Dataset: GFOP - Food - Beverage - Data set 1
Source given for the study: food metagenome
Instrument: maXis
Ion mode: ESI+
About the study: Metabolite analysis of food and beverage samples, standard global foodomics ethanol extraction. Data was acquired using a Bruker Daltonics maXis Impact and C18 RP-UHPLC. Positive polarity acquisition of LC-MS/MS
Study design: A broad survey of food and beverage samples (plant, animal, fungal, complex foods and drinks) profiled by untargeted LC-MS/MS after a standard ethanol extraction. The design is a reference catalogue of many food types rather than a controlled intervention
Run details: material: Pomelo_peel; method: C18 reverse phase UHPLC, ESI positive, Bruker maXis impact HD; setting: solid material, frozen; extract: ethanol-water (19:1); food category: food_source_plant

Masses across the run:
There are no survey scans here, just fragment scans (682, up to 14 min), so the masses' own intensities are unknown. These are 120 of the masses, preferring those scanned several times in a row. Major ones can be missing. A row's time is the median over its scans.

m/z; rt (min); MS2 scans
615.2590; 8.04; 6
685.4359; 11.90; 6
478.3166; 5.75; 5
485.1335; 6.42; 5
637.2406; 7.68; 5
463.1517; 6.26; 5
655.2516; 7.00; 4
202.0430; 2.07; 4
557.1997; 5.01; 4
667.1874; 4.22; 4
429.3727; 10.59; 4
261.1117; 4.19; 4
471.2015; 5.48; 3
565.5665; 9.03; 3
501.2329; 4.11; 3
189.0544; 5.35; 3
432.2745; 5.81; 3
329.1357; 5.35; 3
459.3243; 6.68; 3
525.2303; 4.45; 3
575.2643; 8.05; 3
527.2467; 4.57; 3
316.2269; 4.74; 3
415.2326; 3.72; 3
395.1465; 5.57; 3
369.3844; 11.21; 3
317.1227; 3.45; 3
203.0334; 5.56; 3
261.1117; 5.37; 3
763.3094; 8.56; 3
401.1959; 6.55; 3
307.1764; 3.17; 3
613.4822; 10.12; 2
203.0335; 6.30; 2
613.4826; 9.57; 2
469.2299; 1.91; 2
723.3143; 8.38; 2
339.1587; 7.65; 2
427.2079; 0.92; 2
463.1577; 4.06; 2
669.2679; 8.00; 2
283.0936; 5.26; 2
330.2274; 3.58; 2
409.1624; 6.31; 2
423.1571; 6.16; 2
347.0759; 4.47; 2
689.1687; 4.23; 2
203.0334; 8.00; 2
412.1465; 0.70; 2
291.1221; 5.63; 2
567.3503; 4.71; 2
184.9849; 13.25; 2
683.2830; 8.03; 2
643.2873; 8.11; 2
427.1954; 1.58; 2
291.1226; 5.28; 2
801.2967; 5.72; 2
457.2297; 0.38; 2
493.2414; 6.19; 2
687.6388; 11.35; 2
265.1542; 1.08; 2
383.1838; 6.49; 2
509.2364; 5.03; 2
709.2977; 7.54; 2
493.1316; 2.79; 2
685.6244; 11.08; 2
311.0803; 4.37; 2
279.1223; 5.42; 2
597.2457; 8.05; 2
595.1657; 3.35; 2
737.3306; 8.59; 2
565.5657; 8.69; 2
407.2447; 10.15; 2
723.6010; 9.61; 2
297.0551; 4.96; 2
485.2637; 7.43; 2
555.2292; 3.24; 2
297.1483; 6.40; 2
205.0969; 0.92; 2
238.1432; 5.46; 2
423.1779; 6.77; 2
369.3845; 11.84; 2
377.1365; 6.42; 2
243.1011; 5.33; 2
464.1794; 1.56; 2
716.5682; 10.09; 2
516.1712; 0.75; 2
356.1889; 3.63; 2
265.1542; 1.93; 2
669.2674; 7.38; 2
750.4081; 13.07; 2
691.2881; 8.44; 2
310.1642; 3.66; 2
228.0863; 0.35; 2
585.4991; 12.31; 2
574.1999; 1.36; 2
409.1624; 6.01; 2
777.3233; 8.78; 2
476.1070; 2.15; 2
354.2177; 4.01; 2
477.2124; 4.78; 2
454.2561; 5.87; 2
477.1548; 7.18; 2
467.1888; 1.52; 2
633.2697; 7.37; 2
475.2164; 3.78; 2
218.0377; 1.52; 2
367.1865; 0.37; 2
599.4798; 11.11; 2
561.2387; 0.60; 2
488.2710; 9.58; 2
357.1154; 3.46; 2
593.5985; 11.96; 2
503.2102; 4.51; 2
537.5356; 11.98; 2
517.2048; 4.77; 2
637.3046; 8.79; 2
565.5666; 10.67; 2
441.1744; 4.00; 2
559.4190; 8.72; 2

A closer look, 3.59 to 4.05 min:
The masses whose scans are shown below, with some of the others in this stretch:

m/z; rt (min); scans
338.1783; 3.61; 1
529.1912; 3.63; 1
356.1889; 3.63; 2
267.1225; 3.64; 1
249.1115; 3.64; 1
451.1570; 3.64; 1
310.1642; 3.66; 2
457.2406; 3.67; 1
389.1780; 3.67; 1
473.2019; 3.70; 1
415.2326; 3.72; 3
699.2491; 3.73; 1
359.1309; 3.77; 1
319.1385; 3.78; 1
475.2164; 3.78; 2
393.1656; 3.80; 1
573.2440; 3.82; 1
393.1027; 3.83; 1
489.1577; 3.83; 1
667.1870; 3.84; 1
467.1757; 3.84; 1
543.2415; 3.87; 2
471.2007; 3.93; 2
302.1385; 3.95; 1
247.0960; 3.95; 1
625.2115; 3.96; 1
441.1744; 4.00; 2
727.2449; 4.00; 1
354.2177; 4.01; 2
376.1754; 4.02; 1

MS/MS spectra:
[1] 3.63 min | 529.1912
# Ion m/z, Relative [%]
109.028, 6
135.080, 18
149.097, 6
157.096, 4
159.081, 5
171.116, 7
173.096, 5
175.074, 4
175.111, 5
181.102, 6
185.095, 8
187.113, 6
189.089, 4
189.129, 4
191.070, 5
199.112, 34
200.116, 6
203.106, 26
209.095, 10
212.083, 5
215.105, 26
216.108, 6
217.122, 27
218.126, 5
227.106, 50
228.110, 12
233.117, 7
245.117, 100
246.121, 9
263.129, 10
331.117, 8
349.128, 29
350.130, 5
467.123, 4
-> Mass differences fit C6H12O6 to 349.128. Fragments with one fitting formula: 171.116 C13H15+, 135.080 C9H11O+. No confident formula. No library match. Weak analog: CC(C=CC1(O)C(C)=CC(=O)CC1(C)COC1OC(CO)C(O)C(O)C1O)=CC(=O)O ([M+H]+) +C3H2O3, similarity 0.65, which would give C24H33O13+.

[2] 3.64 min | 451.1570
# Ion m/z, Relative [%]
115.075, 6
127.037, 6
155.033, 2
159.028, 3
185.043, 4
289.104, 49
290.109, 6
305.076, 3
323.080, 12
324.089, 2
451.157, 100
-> Ion C20H28NaO10+, likely [M+Na]+ of C20H28O10; structure open. Confidence 0.87.
Peak assignments: 115.075: C6H11O2+; 155.033: C7H7O4+; 159.028: C6H7O5+; 289.104: C14H18NaO5+; 451.157: C20H28NaO10+ precursor

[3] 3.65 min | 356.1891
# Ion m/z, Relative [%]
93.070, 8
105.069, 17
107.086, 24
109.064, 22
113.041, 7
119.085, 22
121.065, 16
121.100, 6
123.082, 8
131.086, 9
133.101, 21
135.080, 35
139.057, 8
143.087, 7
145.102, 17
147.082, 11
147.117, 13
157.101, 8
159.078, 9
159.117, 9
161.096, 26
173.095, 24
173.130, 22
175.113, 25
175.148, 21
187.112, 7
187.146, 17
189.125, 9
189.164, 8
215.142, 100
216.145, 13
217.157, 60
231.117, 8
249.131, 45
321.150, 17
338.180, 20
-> The ion is C18H30NO4S+. Confidence 0.93.
Peak assignments: 93.070: C7H9+; 105.069: C8H9+; 107.086: C8H11+; 109.064: C7H9O+; 113.041: C6H9S+; 119.085: C9H11+; 121.065: C8H9O+; 121.100: C9H13+; 131.086: C10H11+; 133.101: C10H13+; 135.080: C9H11O+; 139.057: C8H11S+; 145.102: C11H13+; 147.117: C11H15+; 157.101: C12H13+; 159.117: C12H15+; 161.096: C11H13O+; 173.095: C12H13O+; 175.148: C13H19+; 187.112: C13H15O+; 189.164: C14H21+; 215.142: C15H19O+; 217.157: C15H21O+; 249.131: C15H21OS+; 321.150: C18H25O3S+ loss of H2O + NH3

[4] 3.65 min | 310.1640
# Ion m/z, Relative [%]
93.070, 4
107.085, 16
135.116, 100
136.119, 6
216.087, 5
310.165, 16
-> Best ion formula, uncertain: C16H24NO5+. Confidence 0.53.
Peak assignments: 93.070: C7H9+; 107.085: C8H11+; 135.116: C10H15+; 216.087: C9H14NO5+ loss of C7H10; 310.165: C16H24NO5+ precursor

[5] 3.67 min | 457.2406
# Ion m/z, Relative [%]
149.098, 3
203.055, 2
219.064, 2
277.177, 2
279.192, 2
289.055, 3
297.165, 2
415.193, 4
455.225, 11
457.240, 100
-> The ion is C21H38NaO9+. A better scan would help confirm this.

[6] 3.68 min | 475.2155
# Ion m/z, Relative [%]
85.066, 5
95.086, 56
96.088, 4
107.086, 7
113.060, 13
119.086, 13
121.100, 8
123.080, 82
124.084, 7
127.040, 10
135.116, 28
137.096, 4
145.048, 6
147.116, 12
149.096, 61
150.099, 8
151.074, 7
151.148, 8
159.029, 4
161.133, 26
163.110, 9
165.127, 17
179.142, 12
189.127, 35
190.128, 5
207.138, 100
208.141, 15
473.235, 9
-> Best ion formula, uncertain: C22H35O11+. A better scan would help confirm this. Confidence 0.87.
Peak assignments: 95.086: C7H11+; 107.086: C8H11+; 113.060: C6H9O2+; 119.086: C9H11+; 121.100: C9H13+; 123.080: C8H11O+; 127.040: C6H7O3+; 135.116: C10H15+; 137.096: C9H13O+; 145.048: C6H9O4+; 147.116: C11H15+; 149.096: C10H13O+; 151.074: C9H11O2+; 151.148: C11H19+; 159.029: C6H7O5+; 161.133: C12H17+; 165.127: C11H17O+; 179.142: C12H19O+; 189.127: C13H17O+; 207.138: C13H19O2+

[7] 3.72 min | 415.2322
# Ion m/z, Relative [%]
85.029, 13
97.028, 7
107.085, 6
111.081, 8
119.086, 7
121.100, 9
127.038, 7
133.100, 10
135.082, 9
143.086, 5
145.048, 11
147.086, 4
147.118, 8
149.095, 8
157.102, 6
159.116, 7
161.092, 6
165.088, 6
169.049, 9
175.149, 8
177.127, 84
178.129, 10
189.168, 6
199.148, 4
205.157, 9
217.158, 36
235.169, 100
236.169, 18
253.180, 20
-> Ion C21H35O8+, likely [M+H]+ of C21H34O8; structure open. Confidence 0.97. Class: Prenol lipids.
Peak assignments: 85.029: C4H5O2+; 97.028: C5H5O2+; 107.085: C8H11+; 111.081: C7H11O+; 121.100: C9H13+; 127.038: C6H7O3+; 133.100: C10H13+; 143.086: C11H11+; 147.118: C11H15+; 157.102: C12H13+; 159.116: C12H15+; 169.049: C8H9O4+; 175.149: C13H19+; 177.127: C12H17O+; 199.148: C15H19+; 217.158: C15H21O+; 235.169: C15H23O2+; 253.180: C15H25O3+

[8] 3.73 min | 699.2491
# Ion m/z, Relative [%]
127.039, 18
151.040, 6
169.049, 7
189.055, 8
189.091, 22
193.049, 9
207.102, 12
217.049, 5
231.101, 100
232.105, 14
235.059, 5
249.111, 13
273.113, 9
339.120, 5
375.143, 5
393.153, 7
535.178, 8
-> Best ion formula, uncertain: C32H43O17+. Confidence 0.54.
Peak assignments: 127.039: C6H7O3+; 169.049: C8H9O4+; 189.055: C11H9O3+; 189.091: C12H13O2+; 193.049: C10H9O4+; 207.102: C12H15O3+; 217.049: C12H9O4+; 231.101: C14H15O3+; 249.111: C14H17O4+; 375.143: C20H23O7+; 393.153: C20H25O8+; 535.178: C26H31O12+

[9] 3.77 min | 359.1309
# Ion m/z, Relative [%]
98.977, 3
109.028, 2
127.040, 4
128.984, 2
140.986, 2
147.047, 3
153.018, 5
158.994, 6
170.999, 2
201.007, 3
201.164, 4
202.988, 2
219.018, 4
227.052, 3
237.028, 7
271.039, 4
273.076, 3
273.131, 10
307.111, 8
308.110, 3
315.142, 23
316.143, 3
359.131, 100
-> Mass differences fit CO2 to 315.142, C3H2O3 to 273.131. Fragments with one fitting formula: 109.028 C6H5O2+. No confident formula. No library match.

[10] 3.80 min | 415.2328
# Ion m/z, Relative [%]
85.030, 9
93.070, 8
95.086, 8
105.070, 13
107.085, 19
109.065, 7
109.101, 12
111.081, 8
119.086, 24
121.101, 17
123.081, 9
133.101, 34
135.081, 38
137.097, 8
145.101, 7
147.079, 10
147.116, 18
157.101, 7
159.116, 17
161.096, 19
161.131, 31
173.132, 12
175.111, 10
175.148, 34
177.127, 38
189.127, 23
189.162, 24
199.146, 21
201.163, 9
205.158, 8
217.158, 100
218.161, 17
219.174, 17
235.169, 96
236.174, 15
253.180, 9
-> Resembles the [M+H]+ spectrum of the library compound (CC1=C2CC(O)(C(C)(C)O)C(OC3OC(CO)C(O)C(O)C3O)CC(C)C2CC1=O, m/z 431.2276); the precursor differs by -O. (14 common, 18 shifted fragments) So [M+H]+ of C21H34O8. Treat the relationship as a lead only.
Peak assignments: 93.070: C7H9+; 95.086: C7H11+; 105.070: C8H9+; 107.085: C8H11+; 109.065: C7H9O+; 109.101: C8H13+; 111.081: C7H11O+; 119.086: C9H11+; 121.101: C9H13+; 123.081: C8H11O+; 133.101: C10H13+; 135.081: C9H11O+; 145.101: C11H13+; 147.079: C10H11O+; 147.116: C11H15+; 157.101: C12H13+; 159.116: C12H15+; 161.096: C11H13O+; 173.132: C13H17+; 175.111: C12H15O+; 175.148: C13H19+; 177.127: C12H17O+; 189.127: C13H17O+; 189.162: C14H21+; 205.158: C14H21O+; 217.158: C15H21O+; 235.169: C15H23O2+; 253.180: C15H25O3+

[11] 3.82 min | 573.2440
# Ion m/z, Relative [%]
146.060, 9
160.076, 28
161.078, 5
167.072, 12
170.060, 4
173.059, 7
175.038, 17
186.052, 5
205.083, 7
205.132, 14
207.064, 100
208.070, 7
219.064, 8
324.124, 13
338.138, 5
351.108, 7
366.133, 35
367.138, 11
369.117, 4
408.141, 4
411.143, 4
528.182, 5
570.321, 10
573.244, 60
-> Ion C29H37N2O10+, likely [M+H]+ of C29H36N2O10; structure open. Confidence 0.74.
Peak assignments: 146.060: C9H8NO+; 160.076: C10H10NO+; 167.072: C12H9N+•; 170.060: C11H8NO+; 173.059: C11H9O2+; 175.038: C10H7O3+; 205.132: C12H17N2O+; 207.064: C11H11O4+; 219.064: C12H11O4+; 324.124: C19H18NO4+; 338.138: C20H20NO4+; 351.108: C17H19O8+; 366.133: C21H20NO5+; 369.117: C17H21O9+; 411.143: C23H23O7+; 573.244: C29H37N2O10+ precursor

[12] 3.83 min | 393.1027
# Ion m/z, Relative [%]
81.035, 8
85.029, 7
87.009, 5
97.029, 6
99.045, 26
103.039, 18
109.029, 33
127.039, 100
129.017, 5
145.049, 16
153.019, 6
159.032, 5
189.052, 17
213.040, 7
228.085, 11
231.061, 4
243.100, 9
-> Fragments with one fitting formula: 145.049 C6H9O4+, 127.039 C6H7O3+, 109.029 C6H5O2+, 103.039 C4H7O3+. No confident formula. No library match.

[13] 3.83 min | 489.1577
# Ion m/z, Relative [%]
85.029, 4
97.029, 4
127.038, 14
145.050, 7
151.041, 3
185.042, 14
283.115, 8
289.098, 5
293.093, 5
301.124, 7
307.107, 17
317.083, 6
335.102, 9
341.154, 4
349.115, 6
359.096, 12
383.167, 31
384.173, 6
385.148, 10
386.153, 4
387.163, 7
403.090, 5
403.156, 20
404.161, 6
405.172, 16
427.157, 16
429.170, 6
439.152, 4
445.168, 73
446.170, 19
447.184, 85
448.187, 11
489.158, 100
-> Ion C19H30NaO13+, likely [M+Na]+ of C19H30O13; structure open. This ion alone may not settle the call. Confidence 0.81.
Peak assignments: 85.029: C4H5O2+; 97.029: C5H5O2+; 127.038: C6H7O3+; 145.050: C6H9O4+; 185.042: C6H10NaO5+; 283.115: C12H20NaO6+; 301.124: C12H22NaO7+; 317.083: C11H18NaO9+; 359.096: C15H19O10+; 383.167: C17H28NaO8+; 385.148: C18H25O9+; 403.156: C16H28NaO10+ loss of C3H2O3; 405.172: C16H30NaO10+ loss of C3O3; 427.157: C18H28NaO10+ loss of CH2O3; 445.168: C18H30NaO11+ loss of CO2; 489.158: C19H30NaO13+ precursor

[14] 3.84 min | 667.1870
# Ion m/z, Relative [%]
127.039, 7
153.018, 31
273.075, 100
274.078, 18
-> [M+H]+ of C30H34O17; probably 6''-O-Malonylnaringin, CC1OC(OC2C(Oc3cc(O)c4c(c3)OC(c3ccc(O)cc3)CC4=O)OC(COC(=O)CC(=O)O)C(O)C2O)C(O)C(O)C1O or a near isomer. Confidence 0.72. Class: Flavonoids.
Peak assignments: 127.039: C6H7O3+; 153.018: C7H5O4+; 273.075: C15H13O5+

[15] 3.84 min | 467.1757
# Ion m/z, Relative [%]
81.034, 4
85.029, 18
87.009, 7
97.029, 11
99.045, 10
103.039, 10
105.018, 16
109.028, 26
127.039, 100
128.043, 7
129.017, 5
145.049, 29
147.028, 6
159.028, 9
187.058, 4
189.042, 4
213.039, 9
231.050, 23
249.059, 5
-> Elutes with scan 13, and the two masses fit one molecule, C19H30O13, as [M+Na]+ there and [M+H]+ here. So this ion is probably C19H31O13+.
Peak assignments: 81.034: C5H5O+; 85.029: C4H5O2+; 97.029: C5H5O2+; 103.039: C4H7O3+; 105.018: C3H5O4+; 109.028: C6H5O2+; 127.039: C6H7O3+; 129.017: C5H5O4+; 145.049: C6H9O4+; 159.028: C6H7O5+; 213.039: C9H9O6+; 231.050: C9H11O7+

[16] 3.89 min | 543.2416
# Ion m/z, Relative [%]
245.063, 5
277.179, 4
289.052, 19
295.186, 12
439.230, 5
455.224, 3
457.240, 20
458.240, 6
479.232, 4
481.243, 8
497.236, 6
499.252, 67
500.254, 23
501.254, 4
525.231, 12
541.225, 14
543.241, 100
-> Ion C24H40NaO12+, likely [M+Na]+ of C24H40O12; structure open. Confidence 0.96.
Peak assignments: 245.063: C8H14NaO7+; 277.179: C17H25O3+; 289.052: C9H14NaO9+; 455.224: C21H36NaO9+ loss of C3H4O3; 457.240: C21H38NaO9+ loss of C3H2O3; 497.236: C23H38NaO10+ loss of CH2O2; 499.252: C23H40NaO10+ loss of CO2; 525.231: C24H38NaO11+ loss of H2O; 543.241: C24H40NaO12+ precursor

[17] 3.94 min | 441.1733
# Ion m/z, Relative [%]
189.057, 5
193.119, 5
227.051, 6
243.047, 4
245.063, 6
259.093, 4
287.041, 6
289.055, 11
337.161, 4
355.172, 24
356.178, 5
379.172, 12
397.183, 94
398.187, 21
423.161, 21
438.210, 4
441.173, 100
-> Ion C19H30NaO10+, likely [M+Na]+ of C19H30O10; structure open. Confidence 0.89.
Peak assignments: 193.119: C10H18NaO2+; 227.051: C8H12NaO6+; 243.047: C8H12NaO7+; 245.063: C8H14NaO7+; 259.093: C13H16NaO4+; 289.055: C11H13O9+; 337.161: C16H26NaO6+; 355.172: C16H28NaO7+ loss of C3H2O3; 379.172: C18H28NaO7+ loss of CH2O3; 397.183: C18H30NaO8+ loss of CO2; 423.161: C19H28NaO9+ loss of H2O; 441.173: C19H30NaO10+ precursor

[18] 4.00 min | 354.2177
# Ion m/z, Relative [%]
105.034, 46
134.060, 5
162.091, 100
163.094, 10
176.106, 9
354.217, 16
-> [M+H]+ of C21H27N3O2, probably N-[4-(3-benzamidopropylamino)butyl]benzamide, O=C(NCCCCNCCCNC(=O)c1ccccc1)c1ccccc1. Confidence 0.72. Class: Benzene and substituted derivatives.
Peak assignments: 105.034: C7H5O+ benzoyl; 134.060: C8H8NO+ from *CNC(=O)c1ccccc1; 162.091: C10H12NO+ from *CCCNC(=O)c1ccccc1; 176.106: C11H14NO+ from *CCCCNC(=O)c1ccccc1; 354.217: C21H28N3O2+ precursor
Structure candidates for C21H27N3O2 [M+H]+, most likely first: N-[4-(3-benzamidopropylamino)butyl]benzamide, O=C(NCCCCNCCCNC(=O)c1ccccc1)c1ccccc1 72%; not listed 28%

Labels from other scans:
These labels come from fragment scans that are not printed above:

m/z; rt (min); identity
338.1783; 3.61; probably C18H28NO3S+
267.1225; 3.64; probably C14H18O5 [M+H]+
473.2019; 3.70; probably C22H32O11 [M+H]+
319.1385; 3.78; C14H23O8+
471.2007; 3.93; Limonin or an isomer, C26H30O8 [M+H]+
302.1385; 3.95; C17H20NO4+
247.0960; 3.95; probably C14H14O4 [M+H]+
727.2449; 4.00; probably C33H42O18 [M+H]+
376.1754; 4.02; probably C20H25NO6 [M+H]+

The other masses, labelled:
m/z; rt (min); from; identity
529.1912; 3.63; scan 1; unknown
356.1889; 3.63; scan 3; C18H30NO4S+
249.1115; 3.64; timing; probably [M+H-H2O]+ of the molecule that gives 267.1225 (C14H18O5)
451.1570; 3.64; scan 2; probably C20H28O10 [M+Na]+
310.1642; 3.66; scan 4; tentatively C16H24NO5+
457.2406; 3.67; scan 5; probably C21H38NaO9+
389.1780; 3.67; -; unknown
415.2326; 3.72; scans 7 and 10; probably C21H34O8 [M+H]+
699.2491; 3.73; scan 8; tentatively C32H43O17+
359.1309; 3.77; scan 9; unknown
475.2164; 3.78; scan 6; tentatively C22H35O11+
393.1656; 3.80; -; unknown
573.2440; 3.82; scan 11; probably C29H36N2O10 [M+H]+
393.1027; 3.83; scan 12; unknown
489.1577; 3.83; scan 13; probably C19H30O13 [M+Na]+
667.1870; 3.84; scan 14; likely 6''-O-Malonylnaringin or an isomer, C30H34O17 [M+H]+
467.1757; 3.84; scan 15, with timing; probably [M+H]+ of the molecule that gives 489.1577 (C19H30O13)
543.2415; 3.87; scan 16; probably C24H40O12 [M+Na]+
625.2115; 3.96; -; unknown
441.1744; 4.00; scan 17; probably C19H30O10 [M+Na]+
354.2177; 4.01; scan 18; likely N-[4-(3-benzamidopropylamino)butyl]benzamide, C21H27N3O2 [M+H]+

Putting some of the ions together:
- At 3.64 min, 2 masses probably come from one molecule, C14H18O5: 267.1225 [M+H]+ and 249.1115 [M+H-H2O]+.
- At 3.83 min, 2 masses probably come from one molecule, C19H30O13: 489.1577 [M+Na]+ and 467.1757 [M+H]+.